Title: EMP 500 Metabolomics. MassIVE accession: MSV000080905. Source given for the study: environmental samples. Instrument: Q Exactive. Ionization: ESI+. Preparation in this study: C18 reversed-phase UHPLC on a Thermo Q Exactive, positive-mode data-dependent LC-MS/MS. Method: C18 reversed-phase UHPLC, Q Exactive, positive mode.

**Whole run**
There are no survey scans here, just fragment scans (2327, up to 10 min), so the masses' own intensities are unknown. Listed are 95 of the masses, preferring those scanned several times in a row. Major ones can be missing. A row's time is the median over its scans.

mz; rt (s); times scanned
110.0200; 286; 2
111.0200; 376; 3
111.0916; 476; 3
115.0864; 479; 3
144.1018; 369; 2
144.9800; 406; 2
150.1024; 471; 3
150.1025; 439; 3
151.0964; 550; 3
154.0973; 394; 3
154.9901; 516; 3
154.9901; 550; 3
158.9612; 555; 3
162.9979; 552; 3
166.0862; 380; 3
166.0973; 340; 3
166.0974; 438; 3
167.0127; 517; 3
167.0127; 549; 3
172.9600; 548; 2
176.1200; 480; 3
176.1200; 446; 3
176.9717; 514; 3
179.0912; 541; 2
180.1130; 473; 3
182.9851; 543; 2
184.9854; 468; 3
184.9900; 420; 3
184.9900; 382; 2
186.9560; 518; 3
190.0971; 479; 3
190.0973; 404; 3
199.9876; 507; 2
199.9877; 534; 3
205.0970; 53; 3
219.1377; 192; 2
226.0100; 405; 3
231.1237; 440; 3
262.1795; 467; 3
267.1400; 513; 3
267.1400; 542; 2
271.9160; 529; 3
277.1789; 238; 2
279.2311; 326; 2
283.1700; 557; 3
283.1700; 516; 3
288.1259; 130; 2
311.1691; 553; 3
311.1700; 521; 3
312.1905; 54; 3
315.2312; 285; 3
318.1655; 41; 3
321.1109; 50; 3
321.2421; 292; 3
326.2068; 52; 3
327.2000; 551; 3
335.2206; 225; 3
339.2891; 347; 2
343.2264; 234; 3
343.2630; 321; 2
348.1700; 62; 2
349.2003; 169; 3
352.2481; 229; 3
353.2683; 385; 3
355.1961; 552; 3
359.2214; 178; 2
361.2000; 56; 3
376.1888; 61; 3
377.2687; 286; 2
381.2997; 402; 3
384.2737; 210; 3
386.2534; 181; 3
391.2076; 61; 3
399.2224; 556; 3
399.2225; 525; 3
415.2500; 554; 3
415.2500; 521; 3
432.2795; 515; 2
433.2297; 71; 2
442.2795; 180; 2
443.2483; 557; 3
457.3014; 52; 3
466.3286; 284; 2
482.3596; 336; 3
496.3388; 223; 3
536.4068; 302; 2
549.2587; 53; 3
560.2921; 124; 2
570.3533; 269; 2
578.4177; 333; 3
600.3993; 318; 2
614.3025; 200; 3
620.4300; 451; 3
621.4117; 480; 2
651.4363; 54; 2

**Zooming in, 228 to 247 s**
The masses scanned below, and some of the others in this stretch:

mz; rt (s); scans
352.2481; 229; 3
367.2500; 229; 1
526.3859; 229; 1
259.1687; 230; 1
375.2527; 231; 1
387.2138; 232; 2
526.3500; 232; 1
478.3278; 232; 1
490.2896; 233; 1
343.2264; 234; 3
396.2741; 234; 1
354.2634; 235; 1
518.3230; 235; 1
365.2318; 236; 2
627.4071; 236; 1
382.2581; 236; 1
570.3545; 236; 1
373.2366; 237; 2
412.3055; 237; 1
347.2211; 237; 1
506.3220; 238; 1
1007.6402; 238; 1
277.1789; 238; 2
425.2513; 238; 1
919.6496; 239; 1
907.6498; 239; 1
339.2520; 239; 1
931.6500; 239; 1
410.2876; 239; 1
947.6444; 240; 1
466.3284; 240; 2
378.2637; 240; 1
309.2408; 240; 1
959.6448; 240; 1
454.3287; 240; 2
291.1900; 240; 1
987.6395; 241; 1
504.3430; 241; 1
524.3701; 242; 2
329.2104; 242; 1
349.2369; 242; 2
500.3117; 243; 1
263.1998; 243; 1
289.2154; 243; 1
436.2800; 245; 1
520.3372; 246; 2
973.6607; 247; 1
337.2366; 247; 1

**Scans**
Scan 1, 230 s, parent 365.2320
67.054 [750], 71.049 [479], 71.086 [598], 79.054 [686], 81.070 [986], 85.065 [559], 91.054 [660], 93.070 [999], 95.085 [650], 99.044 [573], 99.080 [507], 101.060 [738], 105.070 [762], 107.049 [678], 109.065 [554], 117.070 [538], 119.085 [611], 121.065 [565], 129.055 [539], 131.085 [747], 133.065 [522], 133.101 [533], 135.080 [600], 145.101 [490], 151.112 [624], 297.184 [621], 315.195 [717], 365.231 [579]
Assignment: The ion is C21H33O5+. A better scan would help confirm this. Estimated probability 0.97.
Peak formulas, by exact mass:
- 365.231 precursor
- 315.195 C20H27O3+
- 297.184 C20H25O2+
- 151.112 C10H15O+
- 145.101 C11H13+
- 135.080 C9H11O+
- 133.101 C10H13+
- 133.065 C9H9O+
- 131.085 C10H11+
- 129.055 C6H9O3+
- 121.065 C8H9O+
- 119.085 C9H11+
- 117.070 C9H9+
- 109.065 C7H9O+
- 107.049 C7H7O+
- 105.070 C8H9+
- 101.060 C5H9O2+
- 99.080 C6H11O+
- 99.044 C5H7O2+
- 95.085 C7H11+
- 93.070 C7H9+
- 91.054 C7H7+
- 85.065 C5H9O+
- 81.070 C6H9+
- 79.054 C6H7+
- 71.086 C5H11+
- 71.049 C4H7O+
- 67.054 C5H7+

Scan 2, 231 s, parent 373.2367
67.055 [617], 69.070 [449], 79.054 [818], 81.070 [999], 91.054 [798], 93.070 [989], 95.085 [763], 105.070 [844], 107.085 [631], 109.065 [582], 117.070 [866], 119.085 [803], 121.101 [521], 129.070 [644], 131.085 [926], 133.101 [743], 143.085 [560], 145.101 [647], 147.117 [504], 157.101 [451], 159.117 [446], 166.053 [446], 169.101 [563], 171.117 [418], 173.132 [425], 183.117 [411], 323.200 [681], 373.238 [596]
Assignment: The ion is C23H33O4+. Estimated probability 1.00.
Peak formulas, by exact mass:
- 373.238 precursor
- 323.200 C22H27O2+
- 183.117 C14H15+
- 173.132 C13H17+
- 171.117 C13H15+
- 169.101 C13H13+
- 159.117 C12H15+
- 157.101 C12H13+
- 147.117 C11H15+
- 145.101 C11H13+
- 143.085 C11H11+
- 133.101 C10H13+
- 131.085 C10H11+
- 129.070 C10H9+
- 121.101 C9H13+
- 119.085 C9H11+
- 117.070 C9H9+
- 109.065 C7H9O+
- 107.085 C8H11+
- 105.070 C8H9+
- 95.085 C7H11+
- 93.070 C7H9+
- 91.054 C7H7+
- 81.070 C6H9+
- 79.054 C6H7+
- 69.070 C5H9+
- 67.055 C5H7+

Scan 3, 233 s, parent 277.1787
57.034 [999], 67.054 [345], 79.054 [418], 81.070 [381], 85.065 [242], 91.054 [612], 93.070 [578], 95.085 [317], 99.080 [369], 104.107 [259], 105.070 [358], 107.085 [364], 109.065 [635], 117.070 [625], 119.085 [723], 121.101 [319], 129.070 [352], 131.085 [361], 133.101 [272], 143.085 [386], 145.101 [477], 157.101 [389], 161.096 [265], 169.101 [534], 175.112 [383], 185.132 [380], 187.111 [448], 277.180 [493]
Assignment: The ion is C17H25O3+. Estimated probability 0.99.
Peak formulas, by exact mass:
- 277.180 precursor
- 187.111 C13H15O+ loss of C4H10O2
- 185.132 C14H17+ loss of C3H8O3
- 175.112 C12H15O+
- 161.096 C11H13O+
- 157.101 C12H13+
- 145.101 C11H13+
- 143.085 C11H11+
- 133.101 C10H13+
- 131.085 C10H11+
- 129.070 C10H9+
- 121.101 C9H13+
- 119.085 C9H11+
- 117.070 C9H9+
- 109.065 C7H9O+
- 107.085 C8H11+
- 105.070 C8H9+
- 99.080 C6H11O+
- 95.085 C7H11+
- 93.070 C7H9+
- 91.054 C7H7+
- 85.065 C5H9O+
- 81.070 C6H9+
- 79.054 C6H7+
- 67.054 C5H7+
- 57.034 C3H5O+

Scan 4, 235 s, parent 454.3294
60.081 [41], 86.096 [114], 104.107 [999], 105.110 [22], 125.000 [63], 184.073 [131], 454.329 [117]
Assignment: Probably LPC O-14:0, C22H48NO6P, as [M+H]+. Estimated probability 0.81.
Peak formulas, by exact mass:
- 454.329 precursor
- 184.073 C5H15NO4P+
- 125.000 C2H6O4P+
- 104.107 C5H14NO+
- 86.096 C5H12N+
- 60.081 C3H10N+

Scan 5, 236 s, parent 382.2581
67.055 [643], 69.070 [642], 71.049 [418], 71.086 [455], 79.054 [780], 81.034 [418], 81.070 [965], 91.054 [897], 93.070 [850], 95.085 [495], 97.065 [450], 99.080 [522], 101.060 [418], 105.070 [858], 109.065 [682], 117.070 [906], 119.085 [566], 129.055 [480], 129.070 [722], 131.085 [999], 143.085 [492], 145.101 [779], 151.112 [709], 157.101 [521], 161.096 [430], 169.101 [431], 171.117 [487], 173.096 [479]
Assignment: C21H36NO5+; most likely C21H32O5 as [M+NH4]+. No structure assigned. Estimated probability 0.95.
Peak formulas, by exact mass:
- 173.096 C12H13O+
- 171.117 C13H15+
- 169.101 C13H13+
- 161.096 C11H13O+
- 157.101 C12H13+
- 151.112 C10H15O+
- 145.101 C11H13+
- 143.085 C11H11+
- 131.085 C10H11+
- 129.070 C10H9+
- 129.055 C6H9O3+
- 119.085 C9H11+
- 117.070 C9H9+
- 109.065 C7H9O+
- 105.070 C8H9+
- 101.060 C5H9O2+
- 99.080 C6H11O+
- 97.065 C6H9O+
- 95.085 C7H11+
- 93.070 C7H9+
- 91.054 C7H7+
- 81.070 C6H9+
- 81.034 C5H5O+
- 79.054 C6H7+
- 71.086 C5H11+
- 71.049 C4H7O+
- 69.070 C5H9+
- 67.055 C5H7+

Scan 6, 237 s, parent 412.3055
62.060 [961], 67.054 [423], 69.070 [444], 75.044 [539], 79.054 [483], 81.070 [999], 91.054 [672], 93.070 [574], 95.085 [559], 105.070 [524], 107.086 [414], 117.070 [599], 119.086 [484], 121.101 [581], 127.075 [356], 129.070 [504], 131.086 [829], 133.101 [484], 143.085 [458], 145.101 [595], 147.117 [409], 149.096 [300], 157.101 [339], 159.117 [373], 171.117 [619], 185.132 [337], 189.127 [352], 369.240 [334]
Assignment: The ion is C23H42NO5+. Estimated probability 0.90.
Peak formulas, by exact mass:
- 189.127 C13H17O+
- 185.132 C14H17+
- 171.117 C13H15+
- 159.117 C12H15+
- 157.101 C12H13+
- 149.096 C10H13O+
- 147.117 C11H15+
- 145.101 C11H13+
- 143.085 C11H11+
- 133.101 C10H13+
- 131.086 C10H11+
- 129.070 C10H9+
- 127.075 C7H11O2+
- 121.101 C9H13+
- 119.086 C9H11+
- 117.070 C9H9+
- 107.086 C8H11+
- 105.070 C8H9+
- 95.085 C7H11+
- 93.070 C7H9+
- 91.054 C7H7+
- 81.070 C6H9+
- 79.054 C6H7+
- 75.044 C3H7O2+
- 69.070 C5H9+
- 67.054 C5H7+
- 62.060 C2H8NO+

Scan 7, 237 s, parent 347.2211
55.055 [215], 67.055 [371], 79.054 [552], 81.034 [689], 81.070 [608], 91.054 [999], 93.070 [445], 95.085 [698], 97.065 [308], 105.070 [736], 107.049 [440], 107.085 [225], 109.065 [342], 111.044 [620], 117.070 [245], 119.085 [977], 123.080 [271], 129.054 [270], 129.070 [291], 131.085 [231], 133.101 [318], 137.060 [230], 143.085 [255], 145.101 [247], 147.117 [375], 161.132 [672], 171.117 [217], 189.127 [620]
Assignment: C21H31O4+; most likely C21H30O4 as [M+H]+. No structure assigned. Estimated probability 0.74.
Peak formulas, by exact mass:
- 189.127 C13H17O+
- 171.117 C13H15+
- 161.132 C12H17+
- 147.117 C11H15+
- 145.101 C11H13+
- 143.085 C11H11+
- 137.060 C8H9O2+
- 133.101 C10H13+
- 131.085 C10H11+
- 129.070 C10H9+
- 129.054 C6H9O3+
- 123.080 C8H11O+
- 119.085 C9H11+
- 117.070 C9H9+
- 111.044 C6H7O2+
- 109.065 C7H9O+
- 107.085 C8H11+
- 107.049 C7H7O+
- 105.070 C8H9+
- 97.065 C6H9O+
- 95.085 C7H11+
- 93.070 C7H9+
- 91.054 C7H7+
- 81.070 C6H9+
- 81.034 C5H5O+
- 79.054 C6H7+
- 67.055 C5H7+
- 55.055 C4H7+

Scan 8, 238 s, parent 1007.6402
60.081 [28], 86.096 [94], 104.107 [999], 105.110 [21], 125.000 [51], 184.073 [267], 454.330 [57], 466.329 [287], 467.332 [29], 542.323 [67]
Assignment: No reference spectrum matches. No confident formula. Fragments with one fitting formula: 104.107 C5H14NO+, 86.096 C5H12N+. Possible markers: 104.107 (choline).

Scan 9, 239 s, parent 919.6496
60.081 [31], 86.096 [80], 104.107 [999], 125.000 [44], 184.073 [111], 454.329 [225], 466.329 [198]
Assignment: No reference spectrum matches. No confident formula. Fragments with one fitting formula: 104.107 C5H14NO+, 86.096 C5H12N+. Possible markers: 104.107 (choline).

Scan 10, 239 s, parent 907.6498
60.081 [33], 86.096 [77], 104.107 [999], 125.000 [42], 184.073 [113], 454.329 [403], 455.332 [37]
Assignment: Appears at about the same time as scan 4, and together they fit one molecule, C22H48NO6P, as [M+H]+ there and [2M+H]+ here. So this ion is probably C44H97N2O12P2+.
Peak formulas, by exact mass:
- 184.073 C5H15NO4P+
- 125.000 C2H6O4P+
- 104.107 C5H14NO+
- 86.096 C5H12N+

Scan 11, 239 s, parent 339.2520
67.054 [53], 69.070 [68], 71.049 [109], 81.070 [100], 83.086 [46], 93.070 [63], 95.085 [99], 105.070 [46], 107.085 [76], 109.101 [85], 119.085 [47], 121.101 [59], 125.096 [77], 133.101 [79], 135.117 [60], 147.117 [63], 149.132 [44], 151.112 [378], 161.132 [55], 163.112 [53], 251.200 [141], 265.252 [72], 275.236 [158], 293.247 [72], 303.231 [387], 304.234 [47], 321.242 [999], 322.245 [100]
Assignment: C20H35O4+; most likely C20H34O4 as [M+H]+. No structure assigned. Estimated probability 0.80.
Peak formulas, by exact mass:
- 321.242 C20H33O3+ loss of H2O
- 303.231 C20H31O2+ loss of 2 H2O
- 293.247 C19H33O2+ loss of CH2O2
- 275.236 C19H31O+ loss of CH2O2 + H2O
- 265.252 C18H33O+ loss of C2H2O3
- 251.200 C16H27O2+ loss of C4H8O2
- 163.112 C11H15O+
- 161.132 C12H17+
- 151.112 C10H15O+
- 149.132 C11H17+
- 147.117 C11H15+
- 135.117 C10H15+
- 133.101 C10H13+
- 125.096 C8H13O+
- 121.101 C9H13+
- 119.085 C9H11+
- 109.101 C8H13+
- 107.085 C8H11+
- 105.070 C8H9+
- 95.085 C7H11+
- 93.070 C7H9+
- 83.086 C6H11+
- 81.070 C6H9+
- 71.049 C4H7O+
- 69.070 C5H9+
- 67.054 C5H7+

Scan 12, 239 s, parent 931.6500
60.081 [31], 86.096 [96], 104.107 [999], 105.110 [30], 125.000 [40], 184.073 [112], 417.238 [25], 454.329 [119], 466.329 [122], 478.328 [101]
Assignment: Tentatively the lipid LPC O-15:1 (C23H48NO6P, [2M+H]+). Another ion of the same compound would help confirm this. Estimated probability 0.62.
Peak formulas, by exact mass:
- 478.328 C24H49NO6P+
- 184.073 C5H15NO4P+
- 125.000 C2H6O4P+
- 104.107 C5H14NO+
- 86.096 C5H12N+

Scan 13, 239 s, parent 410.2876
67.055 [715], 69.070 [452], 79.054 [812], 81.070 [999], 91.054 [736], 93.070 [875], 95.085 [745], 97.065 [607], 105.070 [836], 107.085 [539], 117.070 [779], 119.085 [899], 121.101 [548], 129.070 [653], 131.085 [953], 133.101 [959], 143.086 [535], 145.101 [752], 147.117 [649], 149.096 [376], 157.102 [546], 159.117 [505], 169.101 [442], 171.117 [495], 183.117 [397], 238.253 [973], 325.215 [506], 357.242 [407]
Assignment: The ion is C23H40NO5+. Estimated probability 1.00.
Peak formulas, by exact mass:
- 357.242 C23H33O3+ loss of 2 H2O + NH3
- 325.215 C22H29O2+
- 238.253 C16H32N+
- 183.117 C14H15+
- 171.117 C13H15+
- 169.101 C13H13+
- 159.117 C12H15+
- 157.102 C12H13+
- 149.096 C10H13O+
- 147.117 C11H15+
- 145.101 C11H13+
- 143.086 C11H11+
- 133.101 C10H13+
- 131.085 C10H11+
- 129.070 C10H9+
- 121.101 C9H13+
- 119.085 C9H11+
- 117.070 C9H9+
- 107.085 C8H11+
- 105.070 C8H9+
- 97.065 C6H9O+
- 95.085 C7H11+
- 93.070 C7H9+
- 91.054 C7H7+
- 81.070 C6H9+
- 79.054 C6H7+
- 69.070 C5H9+
- 67.055 C5H7+

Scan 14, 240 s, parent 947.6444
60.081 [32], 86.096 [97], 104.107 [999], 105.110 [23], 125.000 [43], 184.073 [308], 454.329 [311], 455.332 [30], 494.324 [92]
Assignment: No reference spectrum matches. No confident formula. Fragments with one fitting formula: 104.107 C5H14NO+, 86.096 C5H12N+. Possible markers: 104.107 (choline).

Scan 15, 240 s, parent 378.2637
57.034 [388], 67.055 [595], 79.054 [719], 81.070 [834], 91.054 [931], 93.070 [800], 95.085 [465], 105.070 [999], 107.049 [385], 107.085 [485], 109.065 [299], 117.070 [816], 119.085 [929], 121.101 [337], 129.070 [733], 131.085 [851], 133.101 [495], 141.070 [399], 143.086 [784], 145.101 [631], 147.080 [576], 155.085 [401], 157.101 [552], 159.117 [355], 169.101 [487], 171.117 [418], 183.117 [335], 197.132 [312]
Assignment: The ion is C22H36NO4+. Estimated probability 1.00.
Peak formulas, by exact mass:
- 197.132 C15H17+
- 183.117 C14H15+
- 171.117 C13H15+
- 169.101 C13H13+
- 159.117 C12H15+
- 157.101 C12H13+
- 155.085 C12H11+
- 147.080 C10H11O+
- 145.101 C11H13+
- 143.086 C11H11+
- 141.070 C11H9+
- 133.101 C10H13+
- 131.085 C10H11+
- 129.070 C10H9+
- 121.101 C9H13+
- 119.085 C9H11+
- 117.070 C9H9+
- 109.065 C7H9O+
- 107.085 C8H11+
- 107.049 C7H7O+
- 105.070 C8H9+
- 95.085 C7H11+
- 93.070 C7H9+
- 91.054 C7H7+
- 81.070 C6H9+
- 79.054 C6H7+
- 67.055 C5H7+
- 57.034 C3H5O+

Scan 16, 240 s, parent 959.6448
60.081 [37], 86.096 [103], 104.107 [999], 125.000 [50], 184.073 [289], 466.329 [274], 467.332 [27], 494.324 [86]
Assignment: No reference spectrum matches. No confident formula. Fragments with one fitting formula: 104.107 C5H14NO+, 86.096 C5H12N+. Possible markers: 104.107 (choline).

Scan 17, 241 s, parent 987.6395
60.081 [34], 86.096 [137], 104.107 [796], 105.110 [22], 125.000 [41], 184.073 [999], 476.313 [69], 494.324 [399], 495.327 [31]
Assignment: Best ion formula, uncertain: C48H97N2O14P2+. Estimated probability 0.88.
Peak formulas, by exact mass:
- 184.073 C5H15NO4P+
- 125.000 C2H6O4P+
- 104.107 C5H14NO+
- 86.096 C5H12N+

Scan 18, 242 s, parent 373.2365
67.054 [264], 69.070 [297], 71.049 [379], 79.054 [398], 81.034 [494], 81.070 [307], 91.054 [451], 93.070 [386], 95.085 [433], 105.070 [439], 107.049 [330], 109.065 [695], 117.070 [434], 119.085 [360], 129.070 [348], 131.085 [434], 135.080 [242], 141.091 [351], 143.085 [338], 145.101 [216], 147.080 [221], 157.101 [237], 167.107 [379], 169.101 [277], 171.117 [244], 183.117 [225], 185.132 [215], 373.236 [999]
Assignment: The ion is C23H33O4+. Estimated probability 1.00.
Peak formulas, by exact mass:
- 373.236 precursor
- 185.132 C14H17+
- 183.117 C14H15+
- 171.117 C13H15+
- 169.101 C13H13+
- 167.107 C10H15O2+
- 157.101 C12H13+
- 147.080 C10H11O+
- 145.101 C11H13+
- 143.085 C11H11+
- 141.091 C8H13O2+
- 135.080 C9H11O+
- 131.085 C10H11+
- 129.070 C10H9+
- 119.085 C9H11+
- 117.070 C9H9+
- 109.065 C7H9O+
- 107.049 C7H7O+
- 105.070 C8H9+
- 95.085 C7H11+
- 93.070 C7H9+
- 91.054 C7H7+
- 81.070 C6H9+
- 81.034 C5H5O+
- 79.054 C6H7+
- 71.049 C4H7O+
- 69.070 C5H9+
- 67.054 C5H7+

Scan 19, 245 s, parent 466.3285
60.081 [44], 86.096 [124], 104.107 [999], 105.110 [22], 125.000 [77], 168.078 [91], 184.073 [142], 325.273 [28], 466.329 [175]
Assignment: Appears at about the same time as scan 12, and the two masses fit one molecule, C23H48NO6P, as [2M+H]+ there and [M+H]+ here. Lipid LPC O-15:1 (C23H48NO6P, [M+H]+); chains and positions are not fixed. Estimated probability 0.94.
Peak formulas, by exact mass:
- 466.329 precursor
- 184.073 C5H15NO4P+
- 168.078 C5H15NO3P+
- 125.000 C2H6O4P+
- 104.107 C5H14NO+
- 86.096 C5H12N+
- 60.081 C3H10N+

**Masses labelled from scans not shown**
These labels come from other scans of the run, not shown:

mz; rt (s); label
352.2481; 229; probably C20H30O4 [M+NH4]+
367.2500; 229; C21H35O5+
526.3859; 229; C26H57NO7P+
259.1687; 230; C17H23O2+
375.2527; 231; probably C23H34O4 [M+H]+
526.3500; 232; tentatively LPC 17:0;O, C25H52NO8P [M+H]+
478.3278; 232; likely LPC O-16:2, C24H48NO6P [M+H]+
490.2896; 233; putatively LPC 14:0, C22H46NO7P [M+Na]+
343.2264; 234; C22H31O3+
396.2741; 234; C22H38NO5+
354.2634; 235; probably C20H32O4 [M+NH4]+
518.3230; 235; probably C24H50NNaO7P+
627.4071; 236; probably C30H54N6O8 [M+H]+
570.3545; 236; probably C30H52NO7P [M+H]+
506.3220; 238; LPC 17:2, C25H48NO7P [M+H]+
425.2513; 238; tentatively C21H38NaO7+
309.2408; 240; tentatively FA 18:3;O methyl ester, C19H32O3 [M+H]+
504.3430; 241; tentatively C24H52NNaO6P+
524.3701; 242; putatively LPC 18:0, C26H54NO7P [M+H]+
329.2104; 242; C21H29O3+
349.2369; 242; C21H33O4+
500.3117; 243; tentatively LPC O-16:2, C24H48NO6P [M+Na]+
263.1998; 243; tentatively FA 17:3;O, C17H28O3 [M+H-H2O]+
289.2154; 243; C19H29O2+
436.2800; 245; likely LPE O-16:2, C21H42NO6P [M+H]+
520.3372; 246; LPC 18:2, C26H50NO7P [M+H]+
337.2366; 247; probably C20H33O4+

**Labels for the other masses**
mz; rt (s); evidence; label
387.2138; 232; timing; probably [M+Na]+ of the molecule that gives 382.2581 (C21H32O5)
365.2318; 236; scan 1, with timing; probably [M+H]+ of the molecule that gives 382.2581 (C21H32O5)
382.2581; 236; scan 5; probably C21H32O5 [M+NH4]+
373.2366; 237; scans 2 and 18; C23H33O4+
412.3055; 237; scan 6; C23H42NO5+
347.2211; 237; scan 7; probably C21H30O4 [M+H]+
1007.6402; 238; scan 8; unassigned
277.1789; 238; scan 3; C17H25O3+
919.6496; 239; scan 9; unassigned
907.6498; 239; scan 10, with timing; probably [2M+H]+ of the molecule that gives 454.3287 (likely LPC O-14:0)
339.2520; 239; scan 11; probably C20H34O4 [M+H]+
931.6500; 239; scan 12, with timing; probably [2M+H]+ of the molecule that gives 466.3284 (LPC O-15:1)
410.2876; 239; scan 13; C23H40NO5+
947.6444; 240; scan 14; unassigned
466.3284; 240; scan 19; LPC O-15:1, C23H48NO6P [M+H]+
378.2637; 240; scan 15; C22H36NO4+
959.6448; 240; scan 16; unassigned
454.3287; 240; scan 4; likely LPC O-14:0, C22H48NO6P [M+H]+
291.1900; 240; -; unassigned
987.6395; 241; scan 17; tentatively C48H97N2O14P2+
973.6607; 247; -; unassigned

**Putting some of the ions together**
- At 236 s, 3 masses probably come from one molecule, C21H32O5: 382.2581 [M+NH4]+, 365.2318 [M+H]+ and 387.2138 [M+Na]+.
- At 240 s, 2 masses probably come from one molecule, LPC O-15:1 (C23H48NO6P): 466.3284 [M+H]+ and 931.6500 [2M+H]+.
- At 240 s, 2 masses probably come from one molecule, likely LPC O-14:0 (C22H48NO6P): 454.3287 [M+H]+ and 907.6498 [2M+H]+.